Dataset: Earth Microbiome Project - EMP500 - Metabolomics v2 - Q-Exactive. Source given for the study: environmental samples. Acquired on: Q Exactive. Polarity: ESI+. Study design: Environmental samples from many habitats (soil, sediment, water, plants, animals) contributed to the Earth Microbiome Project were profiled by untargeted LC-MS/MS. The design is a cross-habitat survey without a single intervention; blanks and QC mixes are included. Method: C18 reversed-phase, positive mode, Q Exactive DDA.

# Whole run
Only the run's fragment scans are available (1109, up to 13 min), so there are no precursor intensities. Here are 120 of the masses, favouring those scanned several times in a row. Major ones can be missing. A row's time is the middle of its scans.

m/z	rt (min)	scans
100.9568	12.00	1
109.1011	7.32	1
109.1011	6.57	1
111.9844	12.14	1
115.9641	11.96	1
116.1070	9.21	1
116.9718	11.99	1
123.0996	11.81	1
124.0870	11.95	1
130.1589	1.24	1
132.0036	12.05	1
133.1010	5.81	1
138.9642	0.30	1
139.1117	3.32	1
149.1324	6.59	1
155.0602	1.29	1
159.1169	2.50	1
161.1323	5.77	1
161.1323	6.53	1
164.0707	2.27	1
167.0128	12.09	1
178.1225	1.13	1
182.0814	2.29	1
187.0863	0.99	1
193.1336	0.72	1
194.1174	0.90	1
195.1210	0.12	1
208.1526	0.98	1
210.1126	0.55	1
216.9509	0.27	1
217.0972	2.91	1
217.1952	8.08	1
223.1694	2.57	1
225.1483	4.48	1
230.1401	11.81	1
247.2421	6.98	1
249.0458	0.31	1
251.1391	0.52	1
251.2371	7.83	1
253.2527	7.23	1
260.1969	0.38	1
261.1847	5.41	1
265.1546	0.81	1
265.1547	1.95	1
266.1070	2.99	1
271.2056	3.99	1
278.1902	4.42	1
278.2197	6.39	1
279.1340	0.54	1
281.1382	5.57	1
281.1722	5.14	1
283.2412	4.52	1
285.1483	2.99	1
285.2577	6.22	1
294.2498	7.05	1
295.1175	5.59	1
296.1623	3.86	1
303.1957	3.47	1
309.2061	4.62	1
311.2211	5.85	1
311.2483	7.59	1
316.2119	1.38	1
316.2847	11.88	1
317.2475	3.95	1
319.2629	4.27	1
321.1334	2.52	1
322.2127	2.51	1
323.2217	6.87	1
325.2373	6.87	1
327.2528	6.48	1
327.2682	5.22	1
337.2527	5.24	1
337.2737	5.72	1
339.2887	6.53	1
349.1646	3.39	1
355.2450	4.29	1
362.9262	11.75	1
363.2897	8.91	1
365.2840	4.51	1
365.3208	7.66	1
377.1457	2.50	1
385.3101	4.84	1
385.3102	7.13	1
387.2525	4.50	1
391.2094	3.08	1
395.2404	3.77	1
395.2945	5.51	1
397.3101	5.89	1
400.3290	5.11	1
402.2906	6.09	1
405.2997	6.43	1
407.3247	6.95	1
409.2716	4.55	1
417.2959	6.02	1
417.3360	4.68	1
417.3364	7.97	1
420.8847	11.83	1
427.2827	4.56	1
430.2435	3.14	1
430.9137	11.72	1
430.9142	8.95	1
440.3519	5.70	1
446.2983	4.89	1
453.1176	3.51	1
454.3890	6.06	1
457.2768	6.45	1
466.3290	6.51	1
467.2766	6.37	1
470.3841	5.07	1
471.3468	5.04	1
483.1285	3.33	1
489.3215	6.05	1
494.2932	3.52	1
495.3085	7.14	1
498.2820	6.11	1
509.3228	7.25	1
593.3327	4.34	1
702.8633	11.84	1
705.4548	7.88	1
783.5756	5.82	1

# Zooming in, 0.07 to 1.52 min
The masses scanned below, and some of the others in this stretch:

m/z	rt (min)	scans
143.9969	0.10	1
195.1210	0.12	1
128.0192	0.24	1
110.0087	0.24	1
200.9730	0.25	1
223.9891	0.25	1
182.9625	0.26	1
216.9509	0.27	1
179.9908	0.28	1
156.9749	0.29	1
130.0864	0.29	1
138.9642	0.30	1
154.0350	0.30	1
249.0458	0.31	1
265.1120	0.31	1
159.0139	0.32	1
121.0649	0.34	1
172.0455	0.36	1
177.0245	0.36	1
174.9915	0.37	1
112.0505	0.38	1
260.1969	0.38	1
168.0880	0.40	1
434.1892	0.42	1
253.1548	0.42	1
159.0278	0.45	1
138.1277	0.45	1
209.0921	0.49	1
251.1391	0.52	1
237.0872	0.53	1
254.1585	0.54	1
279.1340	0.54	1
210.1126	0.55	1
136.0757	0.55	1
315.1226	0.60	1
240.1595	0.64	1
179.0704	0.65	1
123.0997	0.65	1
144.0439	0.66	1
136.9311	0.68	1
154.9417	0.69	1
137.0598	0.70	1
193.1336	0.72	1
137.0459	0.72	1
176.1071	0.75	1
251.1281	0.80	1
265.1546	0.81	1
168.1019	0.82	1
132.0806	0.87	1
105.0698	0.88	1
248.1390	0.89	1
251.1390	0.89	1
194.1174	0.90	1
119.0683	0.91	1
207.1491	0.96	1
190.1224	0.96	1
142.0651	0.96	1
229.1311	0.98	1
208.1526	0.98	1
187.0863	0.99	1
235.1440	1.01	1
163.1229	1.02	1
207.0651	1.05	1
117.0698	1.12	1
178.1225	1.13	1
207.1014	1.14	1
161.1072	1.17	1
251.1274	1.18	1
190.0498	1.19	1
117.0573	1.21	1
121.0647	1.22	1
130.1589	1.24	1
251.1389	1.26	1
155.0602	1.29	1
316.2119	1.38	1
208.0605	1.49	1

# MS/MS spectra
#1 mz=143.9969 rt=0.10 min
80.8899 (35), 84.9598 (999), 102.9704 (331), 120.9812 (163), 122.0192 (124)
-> Likely inorganic or metal-containing ion. Confidence 0.80.

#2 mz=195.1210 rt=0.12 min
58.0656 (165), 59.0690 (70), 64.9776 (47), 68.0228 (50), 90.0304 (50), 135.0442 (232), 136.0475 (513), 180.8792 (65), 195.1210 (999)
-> Tentative composition C11H16NO2+. What was isolated is the M+1 isotope of that ion.

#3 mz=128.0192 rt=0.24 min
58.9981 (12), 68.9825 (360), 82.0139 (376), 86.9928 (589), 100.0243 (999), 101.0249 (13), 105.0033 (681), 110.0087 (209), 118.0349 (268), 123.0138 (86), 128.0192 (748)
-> Probably not a sample metabolite as such: magnesium adduct ion, MgC3H6NO3+. Confidence 0.73.

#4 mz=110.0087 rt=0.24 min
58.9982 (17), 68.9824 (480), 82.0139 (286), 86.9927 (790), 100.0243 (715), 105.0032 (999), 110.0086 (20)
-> Probably not a sample metabolite as such: magnesium adduct ion, MgC3H4NO2+. Confidence 0.97.

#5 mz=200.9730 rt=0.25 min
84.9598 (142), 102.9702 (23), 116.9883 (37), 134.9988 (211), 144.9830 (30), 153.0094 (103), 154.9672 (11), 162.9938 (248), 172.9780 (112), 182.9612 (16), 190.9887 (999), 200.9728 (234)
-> Probably not a sample metabolite as such: calcium adduct ion, CaC8H3NO3+. Confidence 0.93.

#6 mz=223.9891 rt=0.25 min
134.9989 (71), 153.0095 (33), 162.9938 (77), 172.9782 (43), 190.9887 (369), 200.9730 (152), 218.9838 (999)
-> Likely metal adduct ion. Confidence 0.58.

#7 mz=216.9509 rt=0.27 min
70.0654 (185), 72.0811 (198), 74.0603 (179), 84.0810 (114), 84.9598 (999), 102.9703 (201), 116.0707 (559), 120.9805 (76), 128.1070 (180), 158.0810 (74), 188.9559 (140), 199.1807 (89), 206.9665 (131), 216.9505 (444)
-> Likely inorganic or metal-containing ion. This scan alone may not settle the call. Confidence 0.78.

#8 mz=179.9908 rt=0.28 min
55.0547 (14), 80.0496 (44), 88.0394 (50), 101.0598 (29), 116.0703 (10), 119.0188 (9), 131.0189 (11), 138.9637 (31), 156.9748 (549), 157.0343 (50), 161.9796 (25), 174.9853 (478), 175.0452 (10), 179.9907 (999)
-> Likely inorganic or metal-containing ion. Confidence 0.80.

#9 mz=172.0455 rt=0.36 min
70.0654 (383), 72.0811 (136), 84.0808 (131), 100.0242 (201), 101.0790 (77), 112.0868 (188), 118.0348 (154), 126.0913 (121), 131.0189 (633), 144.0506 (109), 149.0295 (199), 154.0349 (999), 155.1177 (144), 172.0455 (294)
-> Probably not a sample metabolite as such: magnesium adduct ion, MgC5H10NO4+. Confidence 0.68.

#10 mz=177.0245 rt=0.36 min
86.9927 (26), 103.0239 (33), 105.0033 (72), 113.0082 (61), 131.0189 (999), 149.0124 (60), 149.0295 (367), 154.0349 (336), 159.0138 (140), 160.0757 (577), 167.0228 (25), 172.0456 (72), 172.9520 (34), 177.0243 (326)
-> Neutral losses: H2O to 159.0138, CO to 149.0295, CH2O2 to 131.0189.

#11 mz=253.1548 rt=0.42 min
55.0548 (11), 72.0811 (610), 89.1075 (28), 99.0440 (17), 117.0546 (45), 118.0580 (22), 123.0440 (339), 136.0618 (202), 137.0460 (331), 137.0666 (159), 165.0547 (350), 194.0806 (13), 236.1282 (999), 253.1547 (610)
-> Likely N-(4-aminobutyl)-3-(3,4-dihydroxyphenyl)propanimidic acid, NCCCCNC(=O)CCc1ccc(O)c(O)c1 (C13H20N2O3, [M+H]+). Confidence 0.75. Class: Phenols.
Candidates for C13H20N2O3 [M+H]+, with the chance of each: N-(4-aminobutyl)-3-(3,4-dihydroxyphenyl)propanimidic acid, NCCCCNC(=O)CCc1ccc(O)c(O)c1 (0.75); other (0.25)
Assigned peaks: m/z 253.1547 C13H21N2O3+ precursor; m/z 236.1282 C13H18NO3+ (loss of NH3); m/z 165.0547 C9H9O3+ (loss of C4H12N2); m/z 123.0440 C7H7O2+; m/z 117.0546 C5H9O3+; m/z 72.0811 C4H10N+

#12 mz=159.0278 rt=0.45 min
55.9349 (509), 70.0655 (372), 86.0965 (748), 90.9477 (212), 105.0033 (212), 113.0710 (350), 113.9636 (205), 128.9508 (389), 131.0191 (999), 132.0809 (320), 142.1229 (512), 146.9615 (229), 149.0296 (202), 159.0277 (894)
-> The ion is C5H4N4NaO+. Another ion of the same compound would help confirm this. Some main peaks are unassigned, so the spectrum may be mixed.

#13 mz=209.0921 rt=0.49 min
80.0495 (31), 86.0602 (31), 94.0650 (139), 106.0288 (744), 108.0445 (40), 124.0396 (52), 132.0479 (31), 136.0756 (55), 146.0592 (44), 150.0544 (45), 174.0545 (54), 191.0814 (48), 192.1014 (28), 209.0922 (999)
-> [M+H]+ of C10H12N2O3: Kynurenine, Nc1ccccc1C(=O)CC(N)C(=O)O. Confidence 0.93. Class: Organooxygen compounds. This scan alone may not settle the call.
Candidates for C10H12N2O3 [M+H]+, with the chance of each: Kynurenine, Nc1ccccc1C(=O)CC(N)C(=O)O (0.93); other (0.07)
Assigned peaks: m/z 209.0922 C10H13N2O3+ precursor; m/z 191.0814 C10H11N2O2+ (loss of H2O); m/z 174.0545 C10H8NO2+ (loss of H2O + NH3); m/z 150.0544 C8H8NO2+ (loss of C2H5NO); m/z 146.0592 C9H8NO+ (loss of CH5NO2); m/z 136.0756 C8H10NO+ (loss of C2H3NO2); m/z 124.0396 C6H6NO2+ (loss of C4H7NO); m/z 108.0445 C6H6NO+; m/z 106.0288 C6H4NO+; m/z 94.0650 C6H8N+; m/z 86.0602 C4H8NO+; m/z 80.0495 C5H6N+

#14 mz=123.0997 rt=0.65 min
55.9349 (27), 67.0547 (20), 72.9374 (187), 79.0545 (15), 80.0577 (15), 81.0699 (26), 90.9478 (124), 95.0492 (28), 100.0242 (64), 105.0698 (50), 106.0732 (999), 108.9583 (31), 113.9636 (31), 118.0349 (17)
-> Neutral losses: NH3 to 106.0732.

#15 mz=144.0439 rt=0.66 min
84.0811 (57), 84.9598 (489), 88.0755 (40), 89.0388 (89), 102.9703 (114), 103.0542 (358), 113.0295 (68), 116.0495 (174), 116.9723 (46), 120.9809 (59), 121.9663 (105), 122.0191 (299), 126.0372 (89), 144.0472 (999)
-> Neutral losses: CO to 116.0495. Small ions: 116.0495 C8H6N+, 89.0388 C7H5+.

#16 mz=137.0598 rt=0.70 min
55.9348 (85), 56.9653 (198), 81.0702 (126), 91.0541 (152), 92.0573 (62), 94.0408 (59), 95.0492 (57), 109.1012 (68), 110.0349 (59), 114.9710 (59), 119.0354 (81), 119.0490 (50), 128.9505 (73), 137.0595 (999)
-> C8H9O2+; most likely C8H8O2 as [M+H]+. No structure assigned.

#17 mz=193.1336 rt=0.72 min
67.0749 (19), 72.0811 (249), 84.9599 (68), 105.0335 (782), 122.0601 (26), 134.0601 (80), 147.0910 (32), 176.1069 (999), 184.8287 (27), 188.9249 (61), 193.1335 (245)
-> [M+H]+ of C11H16N2O; best candidate, uncertain: Aminobutyl benzamide, NCCCCNC(=O)c1ccccc1. Confidence 0.68. Class: Benzene and substituted derivatives.
Candidates for C11H16N2O [M+H]+, with the chance of each: Aminobutyl benzamide, NCCCCNC(=O)c1ccccc1 (0.68); other (0.32)
Assigned peaks: m/z 193.1335 C11H17N2O+ precursor; m/z 176.1069 C11H14NO+ (loss of NH3); m/z 134.0601 C8H8NO+ (loss of C3H9N); m/z 105.0335 C7H5O+ (loss of C4H12N2); m/z 72.0811 C4H10N+

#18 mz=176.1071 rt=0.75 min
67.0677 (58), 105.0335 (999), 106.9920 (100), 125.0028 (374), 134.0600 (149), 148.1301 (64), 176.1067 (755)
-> Comes out with scan 17, and the two masses fit one molecule, C11H16N2O, as [M+H]+ there and [M+H-NH3]+ here. That would make the ion C11H14NO+.
Assigned peaks: m/z 176.1067 C11H14NO+ precursor; m/z 134.0600 C8H8NO+ (loss of C3H6); m/z 105.0335 C7H5O+ (loss of C4H9N)

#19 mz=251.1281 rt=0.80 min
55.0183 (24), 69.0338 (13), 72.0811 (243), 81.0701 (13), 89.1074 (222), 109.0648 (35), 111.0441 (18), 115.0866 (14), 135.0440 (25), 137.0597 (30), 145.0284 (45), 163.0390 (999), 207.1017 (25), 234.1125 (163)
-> C14H19O4+; most likely C14H18O4 as [M+H]+. No structure assigned. Confidence 0.92. Class: Cinnamic acids and derivatives.
Candidates for C14H18O4 [M+H]+, with the chance of each: 1-(3,4-dihydroxyphenyl)-5-hydroxyoct-1-en-3-one, CCCC(O)CC(=O)C=Cc1ccc(O)c(O)c1 (0.38); 1-(3,4-dihydroxyphenyl)-8-hydroxyoct-1-en-3-one, O=C(C=Cc1ccc(O)c(O)c1)CCCCCO (0.03); other (0.59)
Assigned peaks: m/z 163.0390 C9H7O3+ (loss of C5H12O)

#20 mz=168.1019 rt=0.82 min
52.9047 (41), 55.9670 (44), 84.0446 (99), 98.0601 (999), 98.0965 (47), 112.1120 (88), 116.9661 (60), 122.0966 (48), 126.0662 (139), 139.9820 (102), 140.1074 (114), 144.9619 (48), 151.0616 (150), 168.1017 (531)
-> The ion is C9H14NO2+. Confidence 0.99.
Assigned peaks: m/z 168.1017 C9H14NO2+ precursor; m/z 140.1074 C8H14NO+ (loss of CO); m/z 122.0966 C8H12N+ (loss of CH2O2); m/z 112.1120 C7H14N+ (loss of C2O2); m/z 98.0965 C6H12N+ (loss of C3H2O2); m/z 98.0601 C5H8NO+ (loss of C4H6O); m/z 84.0446 C4H6NO+ (loss of C5H8O)

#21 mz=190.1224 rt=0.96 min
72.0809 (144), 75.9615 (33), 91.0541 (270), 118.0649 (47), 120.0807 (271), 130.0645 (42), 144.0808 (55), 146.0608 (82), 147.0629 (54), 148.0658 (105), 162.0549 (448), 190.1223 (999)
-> Tentative composition C12H16NO+. Confidence 0.77.
Assigned peaks: m/z 190.1223 C12H16NO+ precursor; m/z 146.0608 C9H8NO+ (loss of C3H8); m/z 144.0808 C10H10N+ (loss of C2H6O); m/z 130.0645 C9H8N+ (loss of C3H8O); m/z 120.0807 C8H10N+ (loss of C4H6O); m/z 118.0649 C8H8N+ (loss of C4H8O); m/z 91.0541 C7H7+ (loss of C5H9NO); m/z 72.0809 C4H10N+

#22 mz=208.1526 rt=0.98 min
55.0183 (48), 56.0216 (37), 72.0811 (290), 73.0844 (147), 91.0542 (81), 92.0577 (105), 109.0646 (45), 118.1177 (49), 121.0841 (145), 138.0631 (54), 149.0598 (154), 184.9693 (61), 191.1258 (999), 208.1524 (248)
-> The ion is C12H19N2O+. What was isolated is the M+1 isotope of that ion.

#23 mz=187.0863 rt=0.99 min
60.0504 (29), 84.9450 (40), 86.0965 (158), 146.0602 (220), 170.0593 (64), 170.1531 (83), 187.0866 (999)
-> Tentative composition C11H11N2O+.

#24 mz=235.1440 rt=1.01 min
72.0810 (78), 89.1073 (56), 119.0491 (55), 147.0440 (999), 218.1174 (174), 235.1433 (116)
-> [M+H]+ of C13H18N2O2; best candidate, uncertain: Coumaroyl putrescin, NCCCCNC(=O)C=Cc1ccc(O)cc1. Confidence 0.58. Class: Cinnamic acids and derivatives.
Candidates for C13H18N2O2 [M+H]+, with the chance of each: Coumaroyl putrescin, NCCCCNC(=O)C=Cc1ccc(O)cc1 (0.58); other (0.42)
Assigned peaks: m/z 235.1433 C13H19N2O2+ precursor; m/z 218.1174 C13H16NO2+ (loss of NH3); m/z 147.0440 C9H7O2+ (loss of C4H12N2); m/z 119.0491 C8H7O+; m/z 89.1073 C4H13N2+; m/z 72.0810 C4H10N+

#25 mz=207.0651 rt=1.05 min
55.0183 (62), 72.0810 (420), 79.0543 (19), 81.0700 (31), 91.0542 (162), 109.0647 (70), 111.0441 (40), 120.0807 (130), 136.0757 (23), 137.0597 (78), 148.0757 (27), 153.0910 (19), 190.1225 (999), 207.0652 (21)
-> Small ions: 109.0647 C7H9O+, 91.0542 C7H7+, 72.0810 C4H10N+, 55.0183 C3H3O+. Often a marker: 91.0542 (benzyl or tropylium); isomers are possible.

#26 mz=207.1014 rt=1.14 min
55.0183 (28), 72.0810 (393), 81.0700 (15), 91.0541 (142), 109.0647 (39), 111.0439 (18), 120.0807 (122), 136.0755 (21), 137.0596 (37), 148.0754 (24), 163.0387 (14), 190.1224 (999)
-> Small ions: 91.0541 C7H7+, 72.0810 C4H10N+.

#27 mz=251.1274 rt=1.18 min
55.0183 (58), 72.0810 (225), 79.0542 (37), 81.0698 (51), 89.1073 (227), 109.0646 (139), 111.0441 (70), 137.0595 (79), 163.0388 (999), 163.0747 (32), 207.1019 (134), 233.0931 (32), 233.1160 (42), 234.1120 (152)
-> C14H19O4+; most likely C14H18O4 as [M+H]+. No structure assigned. Confidence 0.92. Class: Cinnamic acids and derivatives.
Candidates for C14H18O4 [M+H]+, with the chance of each: 1-(3,4-dihydroxyphenyl)-5-hydroxyoct-1-en-3-one, CCCC(O)CC(=O)C=Cc1ccc(O)c(O)c1 (0.38); 1-(3,4-dihydroxyphenyl)-8-hydroxyoct-1-en-3-one, O=C(C=Cc1ccc(O)c(O)c1)CCCCCO (0.03); other (0.59)
Assigned peaks: m/z 207.1019 C12H15O3+ (loss of C2H4O); m/z 163.0388 C9H7O3+ (loss of C5H12O); m/z 137.0595 C8H9O2+; m/z 111.0441 C6H7O2+; m/z 109.0646 C7H9O+; m/z 81.0698 C6H9+; m/z 55.0183 C3H3O+

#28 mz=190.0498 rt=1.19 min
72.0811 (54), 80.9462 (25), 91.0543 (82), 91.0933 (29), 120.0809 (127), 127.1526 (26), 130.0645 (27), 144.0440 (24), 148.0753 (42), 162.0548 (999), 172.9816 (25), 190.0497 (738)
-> C10H8NO3+; most likely C10H7NO3 as [M+H]+. No structure assigned. Confidence 0.86.
Candidates for C10H7NO3 [M+H]+, with the chance of each: Kynurenic acid, O=C(O)c1cc(=O)c2ccccc2[nH]1 (0.44); 8-hydroxy-2-quinolinecarboxylic acid, O=C(O)c1ccc2cccc(O)c2n1 (0.05); other (0.51)
Assigned peaks: m/z 190.0497 C10H8NO3+ precursor; m/z 162.0548 C9H8NO2+ (loss of CO); m/z 91.0543 C7H7+ (loss of C3HNO3)

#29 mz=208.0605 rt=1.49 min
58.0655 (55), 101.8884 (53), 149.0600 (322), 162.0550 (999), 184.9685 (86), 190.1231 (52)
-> C10H10NO4+; most likely C10H9NO4 as [M+H]+. No structure assigned. Confidence 0.87.
Assigned peaks: m/z 162.0550 C9H8NO2+ (loss of CH2O2); m/z 149.0600 C9H9O2+ (loss of CHNO2)

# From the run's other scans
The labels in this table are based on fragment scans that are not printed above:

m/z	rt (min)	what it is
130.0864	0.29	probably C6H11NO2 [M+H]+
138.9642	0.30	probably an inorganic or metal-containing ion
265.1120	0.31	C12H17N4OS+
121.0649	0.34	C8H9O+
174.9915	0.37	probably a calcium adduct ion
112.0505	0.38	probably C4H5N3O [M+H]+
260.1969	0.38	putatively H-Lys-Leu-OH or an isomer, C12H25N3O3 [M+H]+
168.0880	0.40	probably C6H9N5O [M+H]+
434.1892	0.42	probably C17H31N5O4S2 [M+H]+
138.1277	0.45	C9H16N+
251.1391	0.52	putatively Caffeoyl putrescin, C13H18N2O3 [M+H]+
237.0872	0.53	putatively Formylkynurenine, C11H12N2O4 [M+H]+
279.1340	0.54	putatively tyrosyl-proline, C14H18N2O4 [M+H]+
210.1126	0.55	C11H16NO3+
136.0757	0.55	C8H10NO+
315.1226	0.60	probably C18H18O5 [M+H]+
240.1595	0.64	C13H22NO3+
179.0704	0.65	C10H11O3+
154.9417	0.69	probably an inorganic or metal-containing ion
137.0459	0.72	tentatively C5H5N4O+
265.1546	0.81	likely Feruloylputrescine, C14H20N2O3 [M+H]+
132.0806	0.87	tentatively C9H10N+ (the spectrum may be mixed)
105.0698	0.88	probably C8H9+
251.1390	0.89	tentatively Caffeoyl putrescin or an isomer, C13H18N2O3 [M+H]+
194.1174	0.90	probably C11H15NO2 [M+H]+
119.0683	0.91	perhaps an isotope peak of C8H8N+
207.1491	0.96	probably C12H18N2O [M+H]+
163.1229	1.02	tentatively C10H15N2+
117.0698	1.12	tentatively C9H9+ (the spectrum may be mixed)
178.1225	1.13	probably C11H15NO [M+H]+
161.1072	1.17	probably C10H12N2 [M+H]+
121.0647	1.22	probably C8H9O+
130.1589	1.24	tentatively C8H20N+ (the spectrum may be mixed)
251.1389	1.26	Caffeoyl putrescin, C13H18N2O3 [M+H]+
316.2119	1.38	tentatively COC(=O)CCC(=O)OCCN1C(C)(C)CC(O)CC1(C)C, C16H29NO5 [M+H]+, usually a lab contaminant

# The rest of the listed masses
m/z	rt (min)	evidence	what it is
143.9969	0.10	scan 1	probably an inorganic or metal-containing ion
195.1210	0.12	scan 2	perhaps an isotope peak of C11H16NO2+
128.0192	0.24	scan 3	probably a magnesium adduct ion
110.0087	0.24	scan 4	probably a magnesium adduct ion
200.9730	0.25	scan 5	probably a calcium adduct ion
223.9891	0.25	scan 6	probably a metal adduct ion
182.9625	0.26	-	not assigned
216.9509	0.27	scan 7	probably an inorganic or metal-containing ion
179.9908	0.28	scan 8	probably an inorganic or metal-containing ion
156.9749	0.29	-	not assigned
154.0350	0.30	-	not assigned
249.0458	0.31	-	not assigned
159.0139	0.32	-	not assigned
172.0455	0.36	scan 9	probably a magnesium adduct ion
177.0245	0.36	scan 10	not assigned
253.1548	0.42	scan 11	likely N-(4-aminobutyl)-3-(3,4-dihydroxyphenyl)propanimidic acid, C13H20N2O3 [M+H]+
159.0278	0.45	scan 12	probably C5H4N4NaO+ (the spectrum may be mixed)
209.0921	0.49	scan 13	likely Kynurenine, C10H12N2O3 [M+H]+
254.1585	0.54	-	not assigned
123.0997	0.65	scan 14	not assigned
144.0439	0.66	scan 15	not assigned
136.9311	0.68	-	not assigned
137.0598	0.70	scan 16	probably C8H8O2 [M+H]+
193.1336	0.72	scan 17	tentatively Aminobutyl benzamide, C11H16N2O [M+H]+
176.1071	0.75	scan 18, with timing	probably [M+H-NH3]+ of the molecule that gives 193.1336 (tentatively Aminobutyl benzamide)
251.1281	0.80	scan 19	probably C14H18O4 [M+H]+
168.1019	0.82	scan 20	C9H14NO2+
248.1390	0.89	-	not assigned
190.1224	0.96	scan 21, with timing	probably [M+H-NH3]+ of the molecule that gives 207.1491 (C12H18N2O)
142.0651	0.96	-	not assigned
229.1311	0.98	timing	probably [M+Na]+ of the molecule that gives 207.1491 (C12H18N2O)
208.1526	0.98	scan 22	perhaps an isotope peak of C12H19N2O+
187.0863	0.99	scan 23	tentatively C11H11N2O+
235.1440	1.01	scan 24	tentatively Coumaroyl putrescin, C13H18N2O2 [M+H]+
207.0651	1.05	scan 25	not assigned
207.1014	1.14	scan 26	not assigned
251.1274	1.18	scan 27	probably C14H18O4 [M+H]+
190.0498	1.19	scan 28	probably C10H7NO3 [M+H]+
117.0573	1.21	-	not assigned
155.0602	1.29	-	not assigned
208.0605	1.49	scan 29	probably C10H9NO4 [M+H]+

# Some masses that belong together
- At 0.72 min, 2 masses probably come from one molecule, tentatively Aminobutyl benzamide (C11H16N2O): 193.1336 [M+H]+ and 176.1071 [M+H-NH3]+.
- At 0.96 min, 3 masses probably come from one molecule, C12H18N2O: 207.1491 [M+H]+, 229.1311 [M+Na]+ and 190.1224 [M+H-NH3]+.